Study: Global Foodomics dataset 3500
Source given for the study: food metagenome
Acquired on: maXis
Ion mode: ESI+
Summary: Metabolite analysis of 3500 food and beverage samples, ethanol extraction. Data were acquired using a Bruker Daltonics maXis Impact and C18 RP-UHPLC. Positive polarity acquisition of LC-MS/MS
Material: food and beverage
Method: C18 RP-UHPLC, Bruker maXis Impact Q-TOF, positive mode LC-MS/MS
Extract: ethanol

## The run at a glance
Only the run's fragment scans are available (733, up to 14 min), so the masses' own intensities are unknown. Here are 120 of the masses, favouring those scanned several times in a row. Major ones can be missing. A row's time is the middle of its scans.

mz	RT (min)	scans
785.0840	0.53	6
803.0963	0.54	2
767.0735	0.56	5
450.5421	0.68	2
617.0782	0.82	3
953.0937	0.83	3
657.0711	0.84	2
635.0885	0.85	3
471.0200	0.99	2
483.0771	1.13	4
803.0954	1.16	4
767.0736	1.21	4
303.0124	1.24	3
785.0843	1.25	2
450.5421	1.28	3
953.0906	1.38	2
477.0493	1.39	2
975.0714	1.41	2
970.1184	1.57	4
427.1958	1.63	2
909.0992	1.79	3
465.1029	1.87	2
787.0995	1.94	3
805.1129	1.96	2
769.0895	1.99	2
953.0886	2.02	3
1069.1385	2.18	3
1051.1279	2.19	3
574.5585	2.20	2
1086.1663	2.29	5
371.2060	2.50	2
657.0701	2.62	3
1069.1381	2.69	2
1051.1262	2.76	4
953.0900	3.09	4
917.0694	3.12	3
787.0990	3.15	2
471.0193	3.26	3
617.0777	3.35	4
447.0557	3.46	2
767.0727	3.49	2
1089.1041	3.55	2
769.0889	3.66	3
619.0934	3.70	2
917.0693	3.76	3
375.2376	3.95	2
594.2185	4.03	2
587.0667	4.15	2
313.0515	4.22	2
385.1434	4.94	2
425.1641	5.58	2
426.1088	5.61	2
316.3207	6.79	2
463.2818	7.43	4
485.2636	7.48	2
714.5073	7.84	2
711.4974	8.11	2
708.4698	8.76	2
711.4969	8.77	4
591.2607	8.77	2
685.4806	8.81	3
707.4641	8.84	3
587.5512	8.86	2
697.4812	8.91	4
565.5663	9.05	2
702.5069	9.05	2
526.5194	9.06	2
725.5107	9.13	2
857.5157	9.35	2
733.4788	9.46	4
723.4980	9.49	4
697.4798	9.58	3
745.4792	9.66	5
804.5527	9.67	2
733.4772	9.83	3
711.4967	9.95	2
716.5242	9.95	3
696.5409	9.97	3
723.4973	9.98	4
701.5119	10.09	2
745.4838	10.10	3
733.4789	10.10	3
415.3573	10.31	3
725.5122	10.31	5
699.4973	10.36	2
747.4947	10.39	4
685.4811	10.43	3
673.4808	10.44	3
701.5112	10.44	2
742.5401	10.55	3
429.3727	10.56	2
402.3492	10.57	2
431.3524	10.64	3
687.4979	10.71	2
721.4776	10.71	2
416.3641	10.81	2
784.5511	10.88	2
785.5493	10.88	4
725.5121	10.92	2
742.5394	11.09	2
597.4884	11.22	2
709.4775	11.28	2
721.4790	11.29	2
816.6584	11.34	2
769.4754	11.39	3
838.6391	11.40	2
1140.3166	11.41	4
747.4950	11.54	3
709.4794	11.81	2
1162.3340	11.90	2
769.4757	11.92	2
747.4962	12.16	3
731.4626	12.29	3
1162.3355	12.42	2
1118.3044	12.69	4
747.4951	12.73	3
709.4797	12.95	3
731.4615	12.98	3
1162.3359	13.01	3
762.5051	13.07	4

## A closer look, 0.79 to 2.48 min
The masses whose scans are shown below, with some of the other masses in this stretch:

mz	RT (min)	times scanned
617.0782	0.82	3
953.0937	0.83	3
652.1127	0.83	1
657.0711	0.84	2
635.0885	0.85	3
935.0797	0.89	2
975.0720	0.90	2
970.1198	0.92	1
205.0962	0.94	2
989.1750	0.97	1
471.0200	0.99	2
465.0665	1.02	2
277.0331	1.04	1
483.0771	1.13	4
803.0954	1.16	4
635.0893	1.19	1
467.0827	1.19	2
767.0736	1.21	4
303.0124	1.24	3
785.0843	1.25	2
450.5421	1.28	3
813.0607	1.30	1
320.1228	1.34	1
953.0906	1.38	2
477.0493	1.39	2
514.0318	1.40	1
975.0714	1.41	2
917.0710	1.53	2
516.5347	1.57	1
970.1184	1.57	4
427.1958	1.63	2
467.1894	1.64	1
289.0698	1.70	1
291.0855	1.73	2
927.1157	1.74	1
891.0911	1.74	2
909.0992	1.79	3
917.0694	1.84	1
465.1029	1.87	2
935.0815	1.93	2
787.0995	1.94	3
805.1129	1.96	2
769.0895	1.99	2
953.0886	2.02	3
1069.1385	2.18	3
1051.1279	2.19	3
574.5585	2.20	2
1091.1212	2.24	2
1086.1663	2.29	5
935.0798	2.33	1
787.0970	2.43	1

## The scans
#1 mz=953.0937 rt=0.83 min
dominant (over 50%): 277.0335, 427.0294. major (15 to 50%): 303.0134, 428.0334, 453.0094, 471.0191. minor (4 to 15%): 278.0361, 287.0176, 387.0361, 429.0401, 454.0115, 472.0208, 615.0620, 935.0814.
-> Tentatively O=C(O)c1cc(O)c(O)c(O)c1Oc1cc2c(c(O)c1O)-c1c(cc(O)c(O)c1O)C(=O)OCC1OC(O)C3OC(=O)c4cc(O)c(O)c(O)c4-c4c(cc(O)c(O)c4O)C(=O)OC3C1OC2=O or a related isomer (C41H28O27, [M+H]+). Confidence 0.52.
Peak formulas, by exact mass:
  m/z 471.0191 C21H11O13+
  m/z 427.0294 C20H11O11+
  m/z 277.0335 C13H9O7+

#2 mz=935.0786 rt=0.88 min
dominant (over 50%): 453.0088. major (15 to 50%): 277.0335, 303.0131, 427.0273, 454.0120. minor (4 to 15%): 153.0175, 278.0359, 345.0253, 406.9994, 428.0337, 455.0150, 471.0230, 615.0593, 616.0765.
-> Tentatively O=C1Oc2cc3c(c(O)c2O)-c2c(cc(O)c(O)c2O)C(=O)OC2C(O)OC4COC(=O)c5cc(c(O)c(O)c5-c5c(cc(O)c(O)c5O)C(=O)OC4C2OC3=O)Oc2c1cc(O)c(O)c2O or a related isomer (C41H26O26, [M+H]+). Confidence 0.50.
Peak formulas, by exact mass:
  m/z 615.0593 C27H19O17+
  m/z 427.0273 C20H11O11+
  m/z 277.0335 C13H9O7+
  m/z 153.0175 C7H5O4+

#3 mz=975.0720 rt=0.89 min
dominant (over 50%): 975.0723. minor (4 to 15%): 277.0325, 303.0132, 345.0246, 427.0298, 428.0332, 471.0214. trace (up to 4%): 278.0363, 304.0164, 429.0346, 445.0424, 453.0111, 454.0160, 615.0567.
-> Appears at about the same time as scan 1, and together they fit one molecule, C41H28O27, as [M+H]+ there and [M+Na]+ here. So this ion is probably C41H28NaO27+.

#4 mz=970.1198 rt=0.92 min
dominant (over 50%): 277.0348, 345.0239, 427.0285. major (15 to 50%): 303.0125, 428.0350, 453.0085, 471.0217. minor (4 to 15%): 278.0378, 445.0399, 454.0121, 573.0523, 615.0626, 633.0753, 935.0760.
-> The ion is C41H32NO27+. Confidence 0.94. Likely class: Tannins.
Peak formulas, by exact mass:
  m/z 935.0760 C41H27O26+ (loss of H2O + NH3)
  m/z 471.0217 C14H15O18+
  m/z 445.0399 C20H13O12+
  m/z 427.0285 C20H11O11+
  m/z 345.0239 C16H9O9+

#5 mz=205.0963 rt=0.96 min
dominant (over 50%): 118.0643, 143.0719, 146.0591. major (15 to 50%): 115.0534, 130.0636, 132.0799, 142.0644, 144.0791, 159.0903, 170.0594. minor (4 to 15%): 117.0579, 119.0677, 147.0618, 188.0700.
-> Tryptophan, C11H12N2O2, [M+H]+, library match (level 2). SMILES c1(CC(N)C(=O)O)c[nH]c2ccccc12 Stereochemistry is not determined.
Peak formulas, by exact mass:
  m/z 188.0700 C11H10NO2+ (loss of NH3)
  m/z 170.0594 C11H8NO+ (loss of H2O + NH3)
  m/z 159.0903 C10H11N2+ tryptophan immonium
  m/z 146.0591 C9H8NO+ (loss of C2H5NO)
  m/z 144.0791 C10H10N+ (loss of CH3NO2)
  m/z 143.0719 C10H9N+•
  m/z 142.0644 C10H8N+ (loss of CH5NO2)
  m/z 132.0799 C9H10N+ from *Cc1c[nH]c2ccccc12
  m/z 130.0636 C9H8N+ indolylmethyl (quinolinium)
  m/z 118.0643 C8H8N+ from *c1c[nH]c2ccccc12
  m/z 117.0579 C8H7N+•
  m/z 115.0534 C9H7+ (loss of C2H6N2O2)

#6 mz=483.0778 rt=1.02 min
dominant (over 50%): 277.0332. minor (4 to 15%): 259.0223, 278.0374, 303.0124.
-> Likely formula C20H18O14 ([M+H]+, ion C20H19O14+). Confidence 0.98.
Peak formulas, by exact mass:
  m/z 277.0332 C13H9O7+
  m/z 259.0223 C13H7O6+

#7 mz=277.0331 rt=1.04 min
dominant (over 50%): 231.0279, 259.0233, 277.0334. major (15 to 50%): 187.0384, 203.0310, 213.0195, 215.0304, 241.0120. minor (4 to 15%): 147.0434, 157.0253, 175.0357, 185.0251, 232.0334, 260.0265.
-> Likely formula C13H8O7 ([M+H]+, ion C13H9O7+). Confidence 0.96.
Peak formulas, by exact mass:
  m/z 277.0334 precursor
  m/z 259.0233 C13H7O6+ (loss of H2O)
  m/z 231.0279 C12H7O5+ (loss of CH2O2)
  m/z 187.0384 C11H7O3+ (loss of C2H2O4)
  m/z 147.0434 C9H7O2+
Ranked candidates for C13H8O7 [M+H]+:
  urolithin M5, O=c1oc2c(O)c(O)ccc2c2c(O)c(O)c(O)cc12, p=8%
  O=C(O)c1cc(O)c2c3c(c(O)cc(O)c13)COC2=O (in silico), p=4%
  not listed, p=88%

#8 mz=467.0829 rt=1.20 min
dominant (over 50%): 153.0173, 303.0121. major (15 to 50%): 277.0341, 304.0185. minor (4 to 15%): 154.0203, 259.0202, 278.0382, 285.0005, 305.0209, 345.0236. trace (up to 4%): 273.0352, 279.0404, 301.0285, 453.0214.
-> Ion formula probably C20H19O13+. Confidence 0.79.
Peak formulas, by exact mass:
  m/z 345.0236 C16H9O9+
  m/z 304.0185 C14H8O8+•
  m/z 277.0341 C13H9O7+
  m/z 153.0173 C7H5O4+

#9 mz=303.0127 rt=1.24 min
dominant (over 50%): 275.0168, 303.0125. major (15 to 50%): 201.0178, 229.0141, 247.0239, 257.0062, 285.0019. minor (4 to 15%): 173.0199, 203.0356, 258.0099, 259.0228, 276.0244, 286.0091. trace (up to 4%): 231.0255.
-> Putatively Ellagic acid (C14H6O8, [M+H]+): O=c1oc2c(O)c(O)cc3c(=O)oc4c(O)c(O)cc1c4c23. Compound class: Phenylpropanoids and polyketides / Tannins.
Peak formulas, by exact mass:
  m/z 303.0125 precursor
  m/z 275.0168 C13H7O7+ (loss of CO)
  m/z 259.0228 C13H7O6+ (loss of CO2)
  m/z 247.0239 C12H7O6+ (loss of C2O2)

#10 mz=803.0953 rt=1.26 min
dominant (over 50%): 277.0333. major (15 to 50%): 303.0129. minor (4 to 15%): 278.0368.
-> Ion formula probably C34H27O23+. Confidence 0.62.
Peak formulas, by exact mass:
  m/z 277.0333 C13H9O7+

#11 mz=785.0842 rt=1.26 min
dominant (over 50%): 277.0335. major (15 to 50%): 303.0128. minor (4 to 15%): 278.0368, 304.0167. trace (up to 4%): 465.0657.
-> Likely formula C34H24O22 ([M+H]+, ion C34H25O22+). Confidence 0.98.
Peak formulas, by exact mass:
  m/z 277.0335 C13H9O7+

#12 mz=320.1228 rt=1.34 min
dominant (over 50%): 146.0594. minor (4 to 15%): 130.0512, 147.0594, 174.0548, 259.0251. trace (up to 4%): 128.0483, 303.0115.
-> Likely formula C15H17N3O5 ([M+H]+, ion C15H18N3O5+). Confidence 0.96.
Peak formulas, by exact mass:
  m/z 174.0548 C10H8NO2+
  m/z 146.0594 C9H8NO+
Ranked candidates for C15H17N3O5 [M+H]+:
  NC(=O)CCC(NC(=O)CC1C(=O)Nc2ccccc21)C(=O)O (in silico), p=15%
  not listed, p=85%

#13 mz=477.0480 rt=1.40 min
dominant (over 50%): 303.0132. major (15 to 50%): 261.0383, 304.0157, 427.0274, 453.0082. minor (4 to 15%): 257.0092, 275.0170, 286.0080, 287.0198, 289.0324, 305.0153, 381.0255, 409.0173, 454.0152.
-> Tentative formulas, best first: C21H17O11S+ 0.20.

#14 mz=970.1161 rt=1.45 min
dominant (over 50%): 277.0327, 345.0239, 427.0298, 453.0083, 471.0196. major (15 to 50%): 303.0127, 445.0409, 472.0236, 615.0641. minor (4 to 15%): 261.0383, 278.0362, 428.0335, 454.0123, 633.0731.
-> The ion is C41H32NO27+. Confidence 0.94. Likely class: Tannins.
Peak formulas, by exact mass:
  m/z 345.0239 C16H9O9+
  m/z 277.0327 C13H9O7+
  m/z 261.0383 C13H9O6+

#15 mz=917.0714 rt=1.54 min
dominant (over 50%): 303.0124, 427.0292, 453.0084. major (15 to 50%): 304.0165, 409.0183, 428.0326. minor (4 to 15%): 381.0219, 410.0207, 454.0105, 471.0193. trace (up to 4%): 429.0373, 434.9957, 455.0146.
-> Likely formula C41H26O26 ([M+H-H2O]+, ion C41H25O25+). Confidence 0.89. Likely class: Tannins.
Peak formulas, by exact mass:
  m/z 471.0193 C21H11O13+
  m/z 427.0292 C20H11O11+
Ranked candidates for C41H26O26 [M+H-H2O]+:
  Alnusiin, O=C1OCC2OC(O)C3OC(=O)c4cc(O)c(O)c(O)c4-c4c(cc(O)c(O)c4O)C(=O)OC3C2OC(=O)c2cc(O)c(O)c3oc(=O)c4cc(O)c(c(O)c4c23)Oc2c1cc(O)c(O)c2O, p=7%
  O=C1Oc2cc3c(c(O)c2O)-c2c(cc(O)c(O)c2O)C(=O)OC2C(O)OC4COC(=O)c5cc(c(O)c(O)c5-c5c(cc(O)c(O)c5O)C(=O)OC4C2OC3=O)Oc2c1cc(O)c(O)c2O, p=4%
  not listed, p=89%

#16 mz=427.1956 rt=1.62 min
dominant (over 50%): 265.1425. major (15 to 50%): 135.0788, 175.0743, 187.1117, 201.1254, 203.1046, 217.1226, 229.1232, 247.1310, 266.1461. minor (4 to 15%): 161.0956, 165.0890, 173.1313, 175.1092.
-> Likely formula C21H30O9 ([M+H]+, ion C21H31O9+). Confidence 0.92.
Peak formulas, by exact mass:
  m/z 265.1425 C15H21O4+
  m/z 247.1310 C15H19O3+
  m/z 217.1226 C14H17O2+
  m/z 203.1046 C13H15O2+
  m/z 201.1254 C14H17O+
  m/z 187.1117 C13H15O+
  m/z 175.0743 C11H11O2+
  m/z 173.1313 C13H17+
  m/z 165.0890 C10H13O2+
  m/z 161.0956 C11H13O+
  m/z 135.0788 C9H11O+

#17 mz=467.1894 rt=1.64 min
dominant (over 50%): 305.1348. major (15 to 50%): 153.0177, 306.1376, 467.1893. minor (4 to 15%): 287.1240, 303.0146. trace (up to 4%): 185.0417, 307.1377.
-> Likely formula C21H32O10 ([M+Na]+, ion C21H32NaO10+). Confidence 0.97.
Peak formulas, by exact mass:
  m/z 467.1893 precursor
  m/z 305.1348 C15H22NaO5+
  m/z 287.1240 C15H20NaO4+
  m/z 153.0177 C7H5O4+

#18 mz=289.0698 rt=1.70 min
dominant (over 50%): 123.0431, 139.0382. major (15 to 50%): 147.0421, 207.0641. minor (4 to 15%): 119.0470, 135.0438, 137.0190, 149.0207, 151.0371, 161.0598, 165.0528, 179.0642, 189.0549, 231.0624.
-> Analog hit: 3`,4,4`,5,7-Pentahydroxyflavan | Oc1cc(O)c2c(c1)OC(c1ccc(O)c(O)c1)CC2O | [M+H]+ | delta -2.0157 | -H2. So [M+H]+ of C15H12O6. Reads as two fewer hydrogens (one more ring or double bond). The formula is firmer than the structure.
Peak formulas, by exact mass:
  m/z 207.0641 C11H11O4+ (loss of C4H2O2)
  m/z 189.0549 C11H9O3+
  m/z 165.0528 C9H9O3+
  m/z 161.0598 C10H9O2+
  m/z 151.0371 C8H7O3+
  m/z 139.0382 C7H7O3+
  m/z 135.0438 C8H7O2+
  m/z 123.0431 C7H7O2+

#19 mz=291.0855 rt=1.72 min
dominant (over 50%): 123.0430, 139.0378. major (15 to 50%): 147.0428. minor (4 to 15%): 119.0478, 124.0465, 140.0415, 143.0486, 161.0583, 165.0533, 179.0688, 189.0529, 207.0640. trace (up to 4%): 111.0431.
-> C15H14O6, seen as [M+H]+. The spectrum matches epicatechin, Oc1cc(O)c2c(c1)OC(c1ccc(O)c(O)c1)C(O)C2 (MSI level 2). The spectrum does not separate it from 3`,4,4`,5,7-Pentahydroxyflavan (Oc1cc(O)c2c(c1)OC(c1ccc(O)c(O)c1)CC2O).
Peak formulas, by exact mass:
  m/z 207.0640 C11H11O4+ (loss of C4H4O2)
  m/z 189.0529 C11H9O3+
  m/z 179.0688 C10H11O3+
  m/z 165.0533 C9H9O3+
  m/z 161.0583 C10H9O2+
  m/z 147.0428 C9H7O2+
  m/z 143.0486 C10H7O+
  m/z 139.0378 C7H7O3+
  m/z 123.0430 C7H7O2+
  m/z 119.0478 C8H7O+
  m/z 111.0431 C6H7O2+

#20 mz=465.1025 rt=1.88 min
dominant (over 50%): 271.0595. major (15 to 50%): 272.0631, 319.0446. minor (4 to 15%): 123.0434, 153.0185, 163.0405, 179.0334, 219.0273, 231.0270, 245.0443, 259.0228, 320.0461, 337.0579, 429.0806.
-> The ion is C21H21O12+. Confidence 0.99.
Peak formulas, by exact mass:
  m/z 429.0806 C21H17O10+ (loss of 2 H2O)
  m/z 319.0446 C15H11O8+
  m/z 271.0595 C15H11O5+
  m/z 259.0228 C13H7O6+
  m/z 245.0443 C13H9O5+
  m/z 231.0270 C12H7O5+
  m/z 219.0273 C11H7O5+
  m/z 179.0334 C9H7O4+
  m/z 153.0185 C7H5O4+
  m/z 123.0434 C7H7O2+

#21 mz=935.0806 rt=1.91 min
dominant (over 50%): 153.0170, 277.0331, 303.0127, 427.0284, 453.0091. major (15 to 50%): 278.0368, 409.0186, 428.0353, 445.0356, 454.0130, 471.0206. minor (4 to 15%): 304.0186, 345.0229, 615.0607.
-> Tentatively O=C1Oc2cc3c(c(O)c2O)-c2c(cc(O)c(O)c2O)C(=O)OC2C(O)OC4COC(=O)c5cc(c(O)c(O)c5-c5c(cc(O)c(O)c5O)C(=O)OC4C2OC3=O)Oc2c1cc(O)c(O)c2O or a related isomer (C41H26O26, [M+H]+). Confidence 0.51. Likely class: Tannins.
Peak formulas, by exact mass:
  m/z 445.0356 C20H13O12+
  m/z 428.0353 C20H12O11+•
  m/z 427.0284 C20H11O11+
  m/z 345.0229 C16H9O9+
  m/z 277.0331 C13H9O7+
  m/z 153.0170 C7H5O4+

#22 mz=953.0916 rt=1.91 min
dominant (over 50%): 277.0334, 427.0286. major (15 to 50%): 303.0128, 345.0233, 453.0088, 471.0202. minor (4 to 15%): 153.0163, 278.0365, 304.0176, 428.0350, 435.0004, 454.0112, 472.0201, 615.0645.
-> Tentatively O=C(O)c1cc(O)c(O)c(O)c1Oc1cc2c(c(O)c1O)-c1c(cc(O)c(O)c1O)C(=O)OCC1OC(O)C3OC(=O)c4cc(O)c(O)c(O)c4-c4c(cc(O)c(O)c4O)C(=O)OC3C1OC2=O or a related isomer (C41H28O27, [M+H]+). Confidence 0.52.
Peak formulas, by exact mass:
  m/z 435.0004 C14H11O16+
  m/z 428.0350 C20H12O11+•
  m/z 427.0286 C20H11O11+
  m/z 345.0233 C16H9O9+
  m/z 277.0334 C13H9O7+
  m/z 153.0163 C7H5O4+

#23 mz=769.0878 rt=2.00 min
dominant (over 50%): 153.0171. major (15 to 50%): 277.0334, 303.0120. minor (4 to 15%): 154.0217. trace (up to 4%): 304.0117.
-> The ion is C34H25O21+. Confidence 0.98. Likely class: Tannins.
Peak formulas, by exact mass:
  m/z 277.0334 C13H9O7+
  m/z 153.0171 C7H5O4+

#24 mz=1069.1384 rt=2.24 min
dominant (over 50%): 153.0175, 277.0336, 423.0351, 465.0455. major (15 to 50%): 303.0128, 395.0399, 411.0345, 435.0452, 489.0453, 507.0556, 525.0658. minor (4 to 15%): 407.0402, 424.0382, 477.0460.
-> Ion formula probably C46H37O30+. Confidence 0.76. Likely class: Tannins.
Peak formulas, by exact mass:
  m/z 423.0351 C21H11O10+
  m/z 411.0345 C20H11O10+
  m/z 407.0402 C21H11O9+
  m/z 395.0399 C20H11O9+
  m/z 277.0336 C13H9O7+
  m/z 153.0175 C7H5O4+

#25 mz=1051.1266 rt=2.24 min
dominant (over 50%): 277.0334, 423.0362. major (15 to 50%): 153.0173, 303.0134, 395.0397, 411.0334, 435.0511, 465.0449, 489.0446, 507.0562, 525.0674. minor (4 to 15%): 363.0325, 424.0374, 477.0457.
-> Ion formula probably C46H35O29+. Confidence 0.70.
Peak formulas, by exact mass:
  m/z 489.0446 C25H13O11+
  m/z 465.0449 C23H13O11+
  m/z 423.0362 C14H15O15+
  m/z 411.0334 C20H11O10+
  m/z 395.0397 C20H11O9+
  m/z 363.0325 C16H11O10+
  m/z 277.0334 C13H9O7+
  m/z 153.0173 C7H5O4+

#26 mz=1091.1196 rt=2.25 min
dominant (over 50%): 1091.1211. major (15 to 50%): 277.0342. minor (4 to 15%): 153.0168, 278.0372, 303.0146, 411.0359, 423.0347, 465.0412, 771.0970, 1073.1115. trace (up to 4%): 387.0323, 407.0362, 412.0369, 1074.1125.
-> Likely formula C46H36O30 ([M+Na]+, ion C46H36NaO30+). Confidence 0.70.
Peak formulas, by exact mass:
  m/z 1074.1125 C46H35NaO29+•
  m/z 277.0342 C13H9O7+
  m/z 153.0168 C7H5O4+

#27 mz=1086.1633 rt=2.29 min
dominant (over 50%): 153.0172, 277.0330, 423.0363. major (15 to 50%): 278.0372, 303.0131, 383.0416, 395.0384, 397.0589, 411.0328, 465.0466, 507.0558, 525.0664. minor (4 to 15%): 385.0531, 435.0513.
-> Appears at about the same time as scan 26, and the two masses fit one molecule, C46H36O30, as [M+Na]+ there and [M+NH4]+ here. So this ion is probably C46H40NO30+.
Peak formulas, by exact mass:
  m/z 465.0466 C16H17O16+
  m/z 435.0513 C19H15O12+
  m/z 423.0363 C14H15O15+
  m/z 411.0328 C20H11O10+
  m/z 397.0589 C13H17O14+
  m/z 395.0384 C20H11O9+
  m/z 385.0531 C19H13O9+
  m/z 383.0416 C12H15O14+
  m/z 277.0330 C13H9O7+
  m/z 153.0172 C7H5O4+

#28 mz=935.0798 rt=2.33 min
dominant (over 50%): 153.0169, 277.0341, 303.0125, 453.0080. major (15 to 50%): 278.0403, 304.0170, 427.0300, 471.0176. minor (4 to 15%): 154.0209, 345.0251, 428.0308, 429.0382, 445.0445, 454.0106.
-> Tentatively O=C1Oc2cc3c(c(O)c2O)-c2c(cc(O)c(O)c2O)C(=O)OC2C(O)OC4COC(=O)c5cc(c(O)c(O)c5-c5c(cc(O)c(O)c5O)C(=O)OC4C2OC3=O)Oc2c1cc(O)c(O)c2O or a related isomer (C41H26O26, [M+H]+). Confidence 0.50. Likely class: Tannins.
Peak formulas, by exact mass:
  m/z 471.0176 C21H11O13+
  m/z 427.0300 C20H11O11+
  m/z 277.0341 C13H9O7+
  m/z 153.0169 C7H5O4+

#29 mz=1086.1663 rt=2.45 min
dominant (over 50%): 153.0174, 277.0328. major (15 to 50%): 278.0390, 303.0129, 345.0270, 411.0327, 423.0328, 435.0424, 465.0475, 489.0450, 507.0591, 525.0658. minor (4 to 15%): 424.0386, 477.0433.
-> Comes out with scan 26, and the two masses fit one molecule, C46H36O30, as [M+Na]+ there and [M+NH4]+ here. The ion is then C46H40NO30+.
Peak formulas, by exact mass:
  m/z 477.0433 C24H13O11+
  m/z 465.0475 C16H17O16+
  m/z 423.0328 C21H11O10+
  m/z 411.0327 C20H11O10+
  m/z 345.0270 C9H13O14+
  m/z 277.0328 C13H9O7+
  m/z 153.0174 C7H5O4+

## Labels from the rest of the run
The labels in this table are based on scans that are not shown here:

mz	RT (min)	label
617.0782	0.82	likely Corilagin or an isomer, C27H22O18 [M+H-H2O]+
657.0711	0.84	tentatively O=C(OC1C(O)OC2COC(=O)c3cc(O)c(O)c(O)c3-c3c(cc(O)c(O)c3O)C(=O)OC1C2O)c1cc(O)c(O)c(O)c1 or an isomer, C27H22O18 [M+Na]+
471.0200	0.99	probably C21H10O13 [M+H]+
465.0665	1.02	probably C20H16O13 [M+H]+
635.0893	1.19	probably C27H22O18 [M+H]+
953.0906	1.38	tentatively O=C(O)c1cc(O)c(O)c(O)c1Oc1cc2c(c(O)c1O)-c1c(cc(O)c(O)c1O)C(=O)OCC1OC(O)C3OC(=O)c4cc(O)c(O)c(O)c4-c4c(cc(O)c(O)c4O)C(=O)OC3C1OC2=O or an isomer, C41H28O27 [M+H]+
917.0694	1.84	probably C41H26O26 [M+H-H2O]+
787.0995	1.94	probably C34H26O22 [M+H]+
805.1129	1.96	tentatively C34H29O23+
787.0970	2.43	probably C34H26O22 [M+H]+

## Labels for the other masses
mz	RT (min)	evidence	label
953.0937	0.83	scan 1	tentatively O=C(O)c1cc(O)c(O)c(O)c1Oc1cc2c(c(O)c1O)-c1c(cc(O)c(O)c1O)C(=O)OCC1OC(O)C3OC(=O)c4cc(O)c(O)c(O)c4-c4c(cc(O)c(O)c4O)C(=O)OC3C1OC2=O or an isomer, C41H28O27 [M+H]+
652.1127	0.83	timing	probably [M+NH4]+ of the molecule that gives 617.0782 (likely Corilagin or an isomer)
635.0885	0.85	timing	probably [M+H]+ of the molecule that gives 617.0782 (likely Corilagin or an isomer)
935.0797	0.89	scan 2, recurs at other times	tentatively O=C1Oc2cc3c(c(O)c2O)-c2c(cc(O)c(O)c2O)C(=O)OC2C(O)OC4COC(=O)c5cc(c(O)c(O)c5-c5c(cc(O)c(O)c5O)C(=O)OC4C2OC3=O)Oc2c1cc(O)c(O)c2O or an isomer, C41H26O26 [M+H]+ (perhaps background, or a peak's tail)
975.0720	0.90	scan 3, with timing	probably [M+Na]+ of the molecule that gives 953.0937 (C41H28O27)
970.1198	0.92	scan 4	C41H32NO27+
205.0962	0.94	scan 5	putatively Tryptophan, C11H12N2O2 [M+H]+
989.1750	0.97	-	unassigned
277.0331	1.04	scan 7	probably C13H8O7 [M+H]+
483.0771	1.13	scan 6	probably C20H18O14 [M+H]+
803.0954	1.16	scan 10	tentatively C34H27O23+
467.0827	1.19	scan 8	tentatively C20H19O13+
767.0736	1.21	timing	probably [M+H-H2O]+ of the molecule that gives 785.0843 (C34H24O22)
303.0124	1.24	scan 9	putatively Ellagic acid, C14H6O8 [M+H]+
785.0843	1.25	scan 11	probably C34H24O22 [M+H]+
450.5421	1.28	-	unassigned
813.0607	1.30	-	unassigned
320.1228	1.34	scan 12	probably C15H17N3O5 [M+H]+
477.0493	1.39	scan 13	unassigned
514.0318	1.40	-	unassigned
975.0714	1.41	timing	probably [M+Na]+ of the molecule that gives 953.0906 (C41H28O27)
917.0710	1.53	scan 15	probably C41H26O26 [M+H-H2O]+
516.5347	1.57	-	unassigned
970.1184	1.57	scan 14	C41H32NO27+
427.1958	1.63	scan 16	probably C21H30O9 [M+H]+
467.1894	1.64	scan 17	probably C21H32O10 [M+Na]+
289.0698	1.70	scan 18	probably C15H12O6 [M+H]+
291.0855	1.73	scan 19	putatively epicatechin or an isomer, C15H14O6 [M+H]+
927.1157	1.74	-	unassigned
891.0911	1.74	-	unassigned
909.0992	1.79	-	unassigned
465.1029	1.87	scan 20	C21H21O12+
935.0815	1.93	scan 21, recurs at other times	tentatively O=C1Oc2cc3c(c(O)c2O)-c2c(cc(O)c(O)c2O)C(=O)OC2C(O)OC4COC(=O)c5cc(c(O)c(O)c5-c5c(cc(O)c(O)c5O)C(=O)OC4C2OC3=O)Oc2c1cc(O)c(O)c2O or an isomer, C41H26O26 [M+H]+ (perhaps background, or a peak's tail)
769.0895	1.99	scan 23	C34H25O21+
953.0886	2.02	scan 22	tentatively O=C(O)c1cc(O)c(O)c(O)c1Oc1cc2c(c(O)c1O)-c1c(cc(O)c(O)c1O)C(=O)OCC1OC(O)C3OC(=O)c4cc(O)c(O)c(O)c4-c4c(cc(O)c(O)c4O)C(=O)OC3C1OC2=O or an isomer, C41H28O27 [M+H]+
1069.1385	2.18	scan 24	tentatively C46H37O30+
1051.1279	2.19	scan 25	tentatively C46H35O29+
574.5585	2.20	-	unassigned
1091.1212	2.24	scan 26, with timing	probably [M+Na]+ of the molecule that gives 1086.1663 (C46H36O30)
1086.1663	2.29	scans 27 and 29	probably C46H36O30 [M+NH4]+
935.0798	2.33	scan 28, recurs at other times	tentatively O=C1Oc2cc3c(c(O)c2O)-c2c(cc(O)c(O)c2O)C(=O)OC2C(O)OC4COC(=O)c5cc(c(O)c(O)c5-c5c(cc(O)c(O)c5O)C(=O)OC4C2OC3=O)Oc2c1cc(O)c(O)c2O or an isomer, C41H26O26 [M+H]+ (perhaps background, or a peak's tail)

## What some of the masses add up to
- At 0.82 min, 3 masses probably come from one molecule, likely Corilagin or an isomer (C27H22O18): 617.0782 [M+H-H2O]+, 635.0885 [M+H]+ and 652.1127 [M+NH4]+.
- At 0.83 min, 2 masses probably come from one molecule, tentatively O=C(O)c1cc(O)c(O)c(O)c1Oc1cc2c(c(O)c1O)-c1c(cc(O)c(O)c1O)C(=O)OCC1OC(O)C3OC(=O)c4cc(O)c(O)c(O)c4-c4c(cc(O)c(O)c4O)C(=O)OC3C1OC2=O or an isomer (C41H28O27): 953.0937 [M+H]+ and 975.0720 [M+Na]+.
- At 1.25 min, 2 masses probably come from one molecule, C34H24O22: 785.0843 [M+H]+ and 767.0736 [M+H-H2O]+.
- At 1.38 min, 2 masses probably come from one molecule, tentatively O=C(O)c1cc(O)c(O)c(O)c1Oc1cc2c(c(O)c1O)-c1c(cc(O)c(O)c1O)C(=O)OCC1OC(O)C3OC(=O)c4cc(O)c(O)c(O)c4-c4c(cc(O)c(O)c4O)C(=O)OC3C1OC2=O or an isomer (C41H28O27): 953.0906 [M+H]+ and 975.0714 [M+Na]+.
- At 2.29 min, 2 masses probably come from one molecule, C46H36O30: 1086.1663 [M+NH4]+ and 1091.1212 [M+Na]+.